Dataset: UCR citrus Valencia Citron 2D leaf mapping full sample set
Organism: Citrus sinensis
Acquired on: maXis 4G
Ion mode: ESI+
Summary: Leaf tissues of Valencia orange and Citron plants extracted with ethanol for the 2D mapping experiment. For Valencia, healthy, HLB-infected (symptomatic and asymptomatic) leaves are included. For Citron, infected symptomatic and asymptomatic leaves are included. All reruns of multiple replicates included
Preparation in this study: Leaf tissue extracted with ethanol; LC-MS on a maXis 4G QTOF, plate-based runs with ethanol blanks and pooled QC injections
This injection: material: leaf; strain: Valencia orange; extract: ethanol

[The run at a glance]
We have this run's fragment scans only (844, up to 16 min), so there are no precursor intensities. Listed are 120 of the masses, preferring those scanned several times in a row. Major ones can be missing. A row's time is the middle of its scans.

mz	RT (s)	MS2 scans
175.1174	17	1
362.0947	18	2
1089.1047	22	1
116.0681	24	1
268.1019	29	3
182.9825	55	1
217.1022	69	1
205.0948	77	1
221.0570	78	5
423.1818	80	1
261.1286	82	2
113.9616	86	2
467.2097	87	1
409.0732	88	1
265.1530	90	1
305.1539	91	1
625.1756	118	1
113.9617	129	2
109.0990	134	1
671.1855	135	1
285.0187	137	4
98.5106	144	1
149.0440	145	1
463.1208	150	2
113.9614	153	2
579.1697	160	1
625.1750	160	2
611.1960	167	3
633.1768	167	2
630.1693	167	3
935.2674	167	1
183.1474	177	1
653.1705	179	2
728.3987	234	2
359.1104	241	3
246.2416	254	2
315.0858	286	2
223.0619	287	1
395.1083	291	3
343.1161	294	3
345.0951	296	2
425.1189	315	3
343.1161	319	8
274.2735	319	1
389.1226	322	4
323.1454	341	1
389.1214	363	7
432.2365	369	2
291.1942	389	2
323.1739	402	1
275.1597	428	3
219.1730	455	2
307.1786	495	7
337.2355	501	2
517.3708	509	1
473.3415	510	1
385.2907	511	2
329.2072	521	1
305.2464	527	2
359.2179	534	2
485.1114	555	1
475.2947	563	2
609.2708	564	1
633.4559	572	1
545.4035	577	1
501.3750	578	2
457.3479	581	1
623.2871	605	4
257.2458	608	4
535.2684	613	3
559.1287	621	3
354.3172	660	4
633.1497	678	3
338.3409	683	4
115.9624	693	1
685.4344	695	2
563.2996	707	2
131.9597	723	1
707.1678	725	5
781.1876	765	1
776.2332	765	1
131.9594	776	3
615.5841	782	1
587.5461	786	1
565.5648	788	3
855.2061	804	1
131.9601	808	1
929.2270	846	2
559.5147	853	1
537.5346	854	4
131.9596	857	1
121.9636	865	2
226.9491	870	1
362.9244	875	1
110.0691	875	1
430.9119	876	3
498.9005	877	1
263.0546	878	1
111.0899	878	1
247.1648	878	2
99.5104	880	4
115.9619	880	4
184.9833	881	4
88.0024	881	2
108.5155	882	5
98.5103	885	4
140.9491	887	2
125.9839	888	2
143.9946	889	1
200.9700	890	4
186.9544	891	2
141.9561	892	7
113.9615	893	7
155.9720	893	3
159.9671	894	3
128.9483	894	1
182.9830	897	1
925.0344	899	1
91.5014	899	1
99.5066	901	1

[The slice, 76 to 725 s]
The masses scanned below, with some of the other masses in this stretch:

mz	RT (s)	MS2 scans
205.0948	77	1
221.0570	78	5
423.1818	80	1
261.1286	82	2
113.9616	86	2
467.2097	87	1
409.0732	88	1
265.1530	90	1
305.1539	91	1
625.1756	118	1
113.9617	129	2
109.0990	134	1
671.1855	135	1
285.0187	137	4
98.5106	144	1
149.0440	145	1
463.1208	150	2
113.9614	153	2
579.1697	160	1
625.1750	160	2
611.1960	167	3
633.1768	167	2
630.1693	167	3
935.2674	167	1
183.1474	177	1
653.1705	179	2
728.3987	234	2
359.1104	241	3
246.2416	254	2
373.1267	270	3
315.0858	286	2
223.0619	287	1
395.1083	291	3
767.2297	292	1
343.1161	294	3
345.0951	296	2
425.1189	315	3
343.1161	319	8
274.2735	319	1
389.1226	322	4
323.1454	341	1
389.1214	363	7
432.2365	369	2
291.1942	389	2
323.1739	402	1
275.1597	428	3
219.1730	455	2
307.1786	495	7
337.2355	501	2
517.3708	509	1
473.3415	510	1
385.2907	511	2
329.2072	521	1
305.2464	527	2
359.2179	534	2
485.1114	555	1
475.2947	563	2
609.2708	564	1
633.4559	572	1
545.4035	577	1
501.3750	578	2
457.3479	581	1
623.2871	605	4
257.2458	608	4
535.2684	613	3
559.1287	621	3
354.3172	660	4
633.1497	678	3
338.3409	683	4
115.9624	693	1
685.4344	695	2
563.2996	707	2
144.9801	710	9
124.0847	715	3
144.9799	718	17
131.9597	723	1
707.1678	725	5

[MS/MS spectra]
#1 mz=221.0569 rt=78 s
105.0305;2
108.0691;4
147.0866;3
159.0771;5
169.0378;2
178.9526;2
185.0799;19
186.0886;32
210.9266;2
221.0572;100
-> C10H10ClN4+; most likely C10H9ClN4 as [M+H]+. No structure assigned. A better scan would help confirm this. Estimated probability 0.87.
Possible structures for C10H9ClN4 [M+H]+ (probability): 4-N-(6-chloropyridazin-3-yl)benzene-1,4-diamine, Nc1ccc(Nc2ccc(Cl)nn2)cc1 0.23 | 4-N-(5-chloropyrimidin-2-yl)benzene-1,4-diamine, Nc1ccc(Nc2ncc(Cl)cn2)cc1 0.03 | Nc1ccc(Nc2nccc(Cl)n2)cc1 (in silico) 0.03 | other 0.71

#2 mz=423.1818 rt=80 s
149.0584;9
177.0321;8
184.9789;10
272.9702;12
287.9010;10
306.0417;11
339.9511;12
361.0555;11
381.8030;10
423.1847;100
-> The ion is C16H32NaO11+. Another ion of the same compound would help confirm this.

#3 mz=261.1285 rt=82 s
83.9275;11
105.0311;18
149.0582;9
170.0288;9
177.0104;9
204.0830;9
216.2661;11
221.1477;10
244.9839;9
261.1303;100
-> Tentative composition C10H22NaO6+. Another ion of the same compound would help confirm this.

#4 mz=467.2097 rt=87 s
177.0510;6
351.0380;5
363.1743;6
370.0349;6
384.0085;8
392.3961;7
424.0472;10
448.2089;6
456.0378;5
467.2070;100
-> The ion is C18H36NaO12+. Another ion of the same compound would help confirm this.

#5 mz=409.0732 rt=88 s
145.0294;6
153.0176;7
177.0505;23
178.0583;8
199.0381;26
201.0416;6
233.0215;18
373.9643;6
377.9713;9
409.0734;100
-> C16H18NaO11+; most likely C16H18O11 as [M+Na]+. No structure assigned. Estimated probability 0.76.
Assigned peaks: 153.0176 C7H5O4+ | 177.0505 C8H10NaO3+ | 199.0381 C12H7O3+ | 409.0734 C16H18NaO11+ precursor
Possible structures for C16H18O11 [M+Na]+ (probability): O-Feruloylgalactaric acid, COc1cc(C=CC(=O)OC(C(=O)O)C(O)C(O)C(O)C(=O)O)ccc1O 0.16 | other 0.84

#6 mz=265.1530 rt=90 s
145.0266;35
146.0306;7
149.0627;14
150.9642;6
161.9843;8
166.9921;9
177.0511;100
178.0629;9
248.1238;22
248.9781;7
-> The ion is C14H21N2O3+. A better scan would help confirm this. Some main peaks are unassigned, so the spectrum may be mixed.

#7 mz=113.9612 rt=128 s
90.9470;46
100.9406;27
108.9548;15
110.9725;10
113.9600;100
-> Likely inorganic or metal-containing ion. Estimated probability 0.80.

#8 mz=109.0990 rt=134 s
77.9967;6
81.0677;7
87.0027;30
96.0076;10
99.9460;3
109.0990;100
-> Neutral losses: C2H4 to 81.0677.

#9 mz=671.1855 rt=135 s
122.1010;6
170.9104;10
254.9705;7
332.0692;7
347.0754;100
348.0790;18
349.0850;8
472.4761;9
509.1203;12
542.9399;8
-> C29H35O18+; most likely C29H34O18 as [M+H]+. No structure assigned. Estimated probability 0.92.
Assigned peaks: 347.0754 C17H15O8+
Possible structures for C29H34O18 [M+H]+ (probability): COc1cc(-c2oc3cc(O)c(OC)c(O)c3c(=O)c2OC2OC(COC3OC(CO)C(O)C(O)C3O)C(O)C(O)C2O)ccc1O 0.08 | Limocitrin 3-O-sophoroside, COc1cc(-c2oc3c(OC)c(O)cc(O)c3c(=O)c2OC2OC(CO)C(O)C(O)C2OC2OC(CO)C(O)C(O)C2O)ccc1O 0.03 | COc1cc(-c2oc3c(OC)c(O)cc(O)c3c(=O)c2OC2OC(COC3OC(CO)C(O)C(O)C3O)C(O)C(O)C2O)ccc1O (in silico) 0.03 | other 0.86

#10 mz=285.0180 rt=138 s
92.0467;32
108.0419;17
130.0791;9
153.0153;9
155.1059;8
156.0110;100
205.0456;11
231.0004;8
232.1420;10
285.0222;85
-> [M+H]+ of C10H9ClN4O2S; best candidate, uncertain: Sulfaclozine, Nc1ccc(S(=O)(=O)Nc2cncc(Cl)n2)cc1. A better scan would help confirm this. Estimated probability 0.52.
Assigned peaks: 156.0110 C6H6NO2S+ | 285.0222 C10H10ClN4O2S+ precursor
Possible structures for C10H9ClN4O2S [M+H]+ (probability): Sulfaclozine, Nc1ccc(S(=O)(=O)Nc2cncc(Cl)n2)cc1 0.52 | Sulfachloropyridazine, Nc1ccc(S(=O)(=O)Nc2ccc(Cl)nn2)cc1 0.33 | other 0.15

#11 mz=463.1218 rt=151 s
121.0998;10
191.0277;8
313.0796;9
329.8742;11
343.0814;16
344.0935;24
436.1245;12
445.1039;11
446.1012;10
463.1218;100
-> Tentative composition C22H23O11+.

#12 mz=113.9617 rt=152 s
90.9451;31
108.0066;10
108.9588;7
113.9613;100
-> Likely inorganic or metal-containing ion. A better scan would help confirm this. Estimated probability 0.68.

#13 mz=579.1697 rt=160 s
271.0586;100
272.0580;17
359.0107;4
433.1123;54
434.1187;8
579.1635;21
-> [M+H]+ of C27H30O14; a weak lead is Isorhoifolin, CC1OC(OCC2OC(Oc3cc(O)c4c(=O)cc(-c5ccc(O)cc5)oc4c3)C(O)C(O)C2O)C(O)C(O)C1O or something close to it. Estimated probability 0.66.
Assigned peaks: 271.0586 C15H11O5+ | 433.1123 C21H21O10+ | 579.1635 C27H31O14+ precursor

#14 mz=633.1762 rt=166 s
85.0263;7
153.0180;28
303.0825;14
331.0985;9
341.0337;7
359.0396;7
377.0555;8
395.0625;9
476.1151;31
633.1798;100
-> C28H34NaO15+; most likely C28H34O15 as [M+Na]+. No structure assigned. A better scan would help confirm this. Estimated probability 0.92.
Assigned peaks: 85.0263 C2H6NaO2+ | 153.0180 C7H5O4+ | 303.0825 C14H16NaO6+ | 331.0985 C12H20NaO9+ | 395.0625 C17H15O11+ | 633.1798 C28H34NaO15+ precursor
Possible structures for C28H34O15 [M+Na]+ (probability): Hesperidin, COc1ccc(C2CC(=O)c3c(O)cc(OC4OC(COC5OC(C)C(O)C(O)C5O)C(O)C(O)C4O)cc3O2)cc1O 0.17 | Clematin, COc1cc(C2CC(=O)c3c(O)cc(OC4OC(COC5OC(C)C(O)C(O)C5O)C(O)C(O)C4O)cc3O2)ccc1O 0.08 | Neohesperidin, COc1ccc(C2CC(=O)c3c(O)cc(OC4OC(CO)C(O)C(O)C4OC4OC(C)C(O)C(O)C4O)cc3O2)cc1O 0.05 | COc1ccc(C2CC(=O)c3c(O)cc(OC4OCC(O)(COC5OC(C)C(O)C(O)C5O)C(O)C4O)cc3O2)cc1O 0.04 | COc1ccc(C2CC(=O)c3c(O)cc(OC4OC(C(O)C5OC(C)C(O)C(O)C5O)C(O)C(O)C4O)cc3O2)cc1O 0.04 | other 0.62

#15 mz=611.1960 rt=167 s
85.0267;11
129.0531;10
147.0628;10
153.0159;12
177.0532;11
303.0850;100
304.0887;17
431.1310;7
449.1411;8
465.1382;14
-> Comes out with scan 14, and the two masses fit one molecule, C28H34O15, as [M+Na]+ there and [M+H]+ here. [M+H]+, C28H34O15, COc1ccc(C2CC(=O)c3c(O)cc(OC4OC(COC5OC(C)C(O)C(O)C5O)C(O)C(O)C4O)cc3O2)cc1O, Hesperidin [level 2] The isomer Neohesperidin (COc1ccc(C2CC(=O)c3c(O)cc(OC4OC(CO)C(O)C(O)C4OC4OC(C)C(O)C(O)C4O)cc3O2)cc1O) fits about as well.
Assigned peaks: 129.0531 C6H9O3+ | 177.0532 C10H9O3+ | 303.0850 C16H15O6+ | 431.1310 C22H23O9+ | 449.1411 C22H25O10+ | 465.1382 C22H25O11+

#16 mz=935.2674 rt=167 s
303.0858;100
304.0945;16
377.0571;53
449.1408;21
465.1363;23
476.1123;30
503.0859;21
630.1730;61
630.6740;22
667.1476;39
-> C39H51O26+; most likely C39H50O26 as [M+H]+. No structure assigned. Estimated probability 0.71.
Assigned peaks: 303.0858 C16H15O6+ | 465.1363 C22H25O11+ | 667.1476 C29H31O18+

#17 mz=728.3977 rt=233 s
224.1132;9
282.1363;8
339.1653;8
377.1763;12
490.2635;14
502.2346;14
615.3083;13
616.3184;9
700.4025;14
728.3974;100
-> Tentative composition C36H54N7O9+. A better scan would help confirm this. Estimated probability 0.77.
Assigned peaks: 615.3083 C30H43N6O8+ | 700.4025 C35H54N7O8+ | 728.3974 C36H54N7O9+ precursor
Possible structures for C36H53N7O9 [M+H]+ (probability): CC(C)CC1NC(=O)C(Cc2ccc(O)cc2)NC(=O)CNC(=O)C(CO)NC(=O)C2CCCN2C(=O)C2CCCN2C(=O)C(CC(C)C)NC1=O 0.17 | Citrusin III, CC(C)CC1NC(=O)C2CCCN2C(=O)C(CO)NC(=O)CNC(=O)C(Cc2ccc(O)cc2)NC(=O)C2CCCN2C(=O)C(CC(C)C)NC1=O 0.07 | other 0.76

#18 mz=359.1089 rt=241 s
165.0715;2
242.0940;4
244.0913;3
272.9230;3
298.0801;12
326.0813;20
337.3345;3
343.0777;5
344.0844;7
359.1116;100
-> The ion is C19H19O7+. A better scan would help confirm this.

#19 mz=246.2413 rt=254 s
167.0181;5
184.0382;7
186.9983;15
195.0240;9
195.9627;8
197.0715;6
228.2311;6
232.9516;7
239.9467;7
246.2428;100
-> Tentative composition C14H32NO2+. A better scan would help confirm this.

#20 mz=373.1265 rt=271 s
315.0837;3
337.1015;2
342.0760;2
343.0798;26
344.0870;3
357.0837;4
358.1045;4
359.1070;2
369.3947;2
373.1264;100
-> Tentative composition C20H21O7+. Estimated probability 0.58.
Assigned peaks: 315.0837 C17H15O6+ | 343.0798 C18H15O7+ | 373.1264 C20H21O7+ precursor

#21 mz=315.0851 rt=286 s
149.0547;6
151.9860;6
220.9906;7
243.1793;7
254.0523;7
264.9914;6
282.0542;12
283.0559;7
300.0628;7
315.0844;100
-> Tentative composition C17H15O6+.

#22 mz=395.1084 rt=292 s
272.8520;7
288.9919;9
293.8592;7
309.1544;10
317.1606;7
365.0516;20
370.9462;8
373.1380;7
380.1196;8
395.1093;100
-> The ion is C20H20NaO7+. A better scan would help confirm this.

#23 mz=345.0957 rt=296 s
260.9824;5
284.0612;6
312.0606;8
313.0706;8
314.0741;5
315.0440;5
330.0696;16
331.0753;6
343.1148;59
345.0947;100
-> C18H17O7+; most likely C18H16O7 as [M+H]+. No structure assigned.

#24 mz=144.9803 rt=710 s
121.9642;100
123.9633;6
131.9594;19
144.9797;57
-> Tentative composition C2H7ClO3P+. A better scan would help confirm this. Some main peaks are unassigned, so the spectrum may be mixed.

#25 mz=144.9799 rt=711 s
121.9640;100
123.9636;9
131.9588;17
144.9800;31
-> Likely inorganic or metal-containing ion. Estimated probability 0.80.

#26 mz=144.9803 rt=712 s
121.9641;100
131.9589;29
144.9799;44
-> Likely inorganic or metal-containing ion. Estimated probability 0.80.

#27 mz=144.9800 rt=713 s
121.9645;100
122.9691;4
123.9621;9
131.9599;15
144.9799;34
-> Likely inorganic or metal-containing ion. A better scan would help confirm this. Estimated probability 0.77.

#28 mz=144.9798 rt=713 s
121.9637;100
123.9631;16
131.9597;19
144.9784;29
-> Likely inorganic or metal-containing ion. A better scan would help confirm this. Estimated probability 0.76.

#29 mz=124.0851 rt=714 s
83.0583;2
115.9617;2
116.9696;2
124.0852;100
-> Tentative composition C4H11N3Na+. A better scan would help confirm this.

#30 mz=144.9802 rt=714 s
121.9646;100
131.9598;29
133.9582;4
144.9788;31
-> Likely inorganic or metal-containing ion. Estimated probability 0.80.

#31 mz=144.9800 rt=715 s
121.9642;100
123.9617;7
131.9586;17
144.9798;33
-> Likely inorganic or metal-containing ion. Estimated probability 0.80.

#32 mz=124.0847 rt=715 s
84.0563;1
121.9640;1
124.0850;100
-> Tentative composition C4H11N3Na+. A better scan would help confirm this.

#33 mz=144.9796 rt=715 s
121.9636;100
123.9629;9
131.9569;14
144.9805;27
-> Likely inorganic or metal-containing ion. A better scan would help confirm this. Estimated probability 0.56.

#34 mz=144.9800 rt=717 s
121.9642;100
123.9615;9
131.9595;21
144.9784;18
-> Likely inorganic or metal-containing ion. Estimated probability 0.80.

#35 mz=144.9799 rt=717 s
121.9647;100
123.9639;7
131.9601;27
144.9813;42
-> Likely inorganic or metal-containing ion. Estimated probability 0.80.

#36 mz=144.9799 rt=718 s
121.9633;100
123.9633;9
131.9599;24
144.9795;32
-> Likely inorganic or metal-containing ion. A better scan would help confirm this. Estimated probability 0.59.

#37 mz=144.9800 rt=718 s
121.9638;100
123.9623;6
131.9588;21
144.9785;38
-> Likely inorganic or metal-containing ion. A better scan would help confirm this. Estimated probability 0.52.

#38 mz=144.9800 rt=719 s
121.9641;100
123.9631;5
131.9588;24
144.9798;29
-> Likely inorganic or metal-containing ion. Estimated probability 0.80.

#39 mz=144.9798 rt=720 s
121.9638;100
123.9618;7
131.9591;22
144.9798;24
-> Likely inorganic or metal-containing ion. A better scan would help confirm this. Estimated probability 0.59.

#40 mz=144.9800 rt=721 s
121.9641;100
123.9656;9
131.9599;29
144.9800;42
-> Likely inorganic or metal-containing ion. A better scan would help confirm this. Estimated probability 0.54.

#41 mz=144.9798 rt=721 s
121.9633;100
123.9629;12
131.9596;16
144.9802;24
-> Likely inorganic or metal-containing ion. Estimated probability 0.80.

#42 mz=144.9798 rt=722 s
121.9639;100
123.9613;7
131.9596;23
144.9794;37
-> Likely inorganic or metal-containing ion. A better scan would help confirm this. Estimated probability 0.62.

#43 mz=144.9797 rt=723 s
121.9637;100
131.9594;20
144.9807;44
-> Likely inorganic or metal-containing ion. A better scan would help confirm this. Estimated probability 0.59.

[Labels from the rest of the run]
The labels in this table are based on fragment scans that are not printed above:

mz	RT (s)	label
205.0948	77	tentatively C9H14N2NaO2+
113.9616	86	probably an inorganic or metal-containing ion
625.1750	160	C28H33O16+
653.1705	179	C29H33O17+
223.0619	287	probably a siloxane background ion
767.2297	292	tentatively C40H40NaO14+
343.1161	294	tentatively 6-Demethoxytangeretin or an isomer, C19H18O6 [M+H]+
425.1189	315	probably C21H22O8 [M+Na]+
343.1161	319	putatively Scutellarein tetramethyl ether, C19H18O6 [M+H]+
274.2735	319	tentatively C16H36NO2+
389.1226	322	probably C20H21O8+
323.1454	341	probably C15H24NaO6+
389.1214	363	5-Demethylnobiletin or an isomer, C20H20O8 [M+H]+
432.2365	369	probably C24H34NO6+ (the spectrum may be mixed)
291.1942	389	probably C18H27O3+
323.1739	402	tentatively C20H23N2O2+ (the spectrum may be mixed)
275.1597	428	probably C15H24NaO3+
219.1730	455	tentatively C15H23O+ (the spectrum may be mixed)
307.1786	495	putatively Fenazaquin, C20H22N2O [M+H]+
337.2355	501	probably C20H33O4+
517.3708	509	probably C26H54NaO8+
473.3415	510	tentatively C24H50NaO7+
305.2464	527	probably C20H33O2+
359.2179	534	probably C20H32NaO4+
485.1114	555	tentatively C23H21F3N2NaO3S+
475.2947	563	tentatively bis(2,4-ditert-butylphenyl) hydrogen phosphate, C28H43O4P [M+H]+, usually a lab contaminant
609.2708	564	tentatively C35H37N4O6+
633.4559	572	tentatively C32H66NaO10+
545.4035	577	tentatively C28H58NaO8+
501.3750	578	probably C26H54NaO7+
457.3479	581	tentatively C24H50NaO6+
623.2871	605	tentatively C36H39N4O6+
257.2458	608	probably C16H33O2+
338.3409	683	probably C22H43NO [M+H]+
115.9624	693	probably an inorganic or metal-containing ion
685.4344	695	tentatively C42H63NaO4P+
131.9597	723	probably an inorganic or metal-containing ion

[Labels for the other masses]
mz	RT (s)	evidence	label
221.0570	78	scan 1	probably C10H9ClN4 [M+H]+
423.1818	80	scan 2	probably C16H32NaO11+
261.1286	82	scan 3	tentatively C10H22NaO6+
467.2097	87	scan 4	probably C18H36NaO12+
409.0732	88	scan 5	probably C16H18O11 [M+Na]+
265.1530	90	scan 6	probably C14H21N2O3+ (the spectrum may be mixed)
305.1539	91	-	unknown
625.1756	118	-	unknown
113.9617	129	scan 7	probably an inorganic or metal-containing ion
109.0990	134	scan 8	unknown
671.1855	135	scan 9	probably C29H34O18 [M+H]+
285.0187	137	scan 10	tentatively Sulfaclozine, C10H9ClN4O2S [M+H]+, often an added standard
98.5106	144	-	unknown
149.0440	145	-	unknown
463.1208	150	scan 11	tentatively C22H23O11+
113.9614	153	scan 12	probably an inorganic or metal-containing ion
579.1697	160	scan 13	tentatively Isorhoifolin or an isomer, C27H30O14 [M+H]+
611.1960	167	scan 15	putatively Hesperidin or an isomer, C28H34O15 [M+H]+
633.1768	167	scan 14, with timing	probably [M+Na]+ of the molecule that gives 611.1960 (putatively Hesperidin or an isomer)
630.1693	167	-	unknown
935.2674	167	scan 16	probably C39H50O26 [M+H]+
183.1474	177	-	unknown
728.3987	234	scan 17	tentatively C36H54N7O9+
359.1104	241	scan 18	probably C19H19O7+
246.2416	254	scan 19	tentatively C14H32NO2+
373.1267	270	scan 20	tentatively C20H21O7+
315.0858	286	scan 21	tentatively C17H15O6+
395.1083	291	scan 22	probably C20H20NaO7+
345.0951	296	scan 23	probably C18H16O7 [M+H]+
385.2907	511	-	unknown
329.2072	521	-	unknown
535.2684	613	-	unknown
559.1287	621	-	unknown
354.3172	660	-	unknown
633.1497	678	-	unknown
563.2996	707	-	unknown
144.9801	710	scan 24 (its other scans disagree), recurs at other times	tentatively C2H7ClO3P+ (the spectrum may be mixed) (perhaps background, or a peak's tail)
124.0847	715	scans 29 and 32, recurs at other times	tentatively C4H11N3Na+ (perhaps background, or a peak's tail)
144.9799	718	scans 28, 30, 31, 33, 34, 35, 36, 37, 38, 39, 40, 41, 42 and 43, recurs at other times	probably an inorganic or metal-containing ion (perhaps background, or a peak's tail)
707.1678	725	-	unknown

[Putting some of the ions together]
- At 167 s, 2 masses probably come from one molecule, putatively Hesperidin or an isomer (C28H34O15): 611.1960 [M+H]+ and 633.1768 [M+Na]+.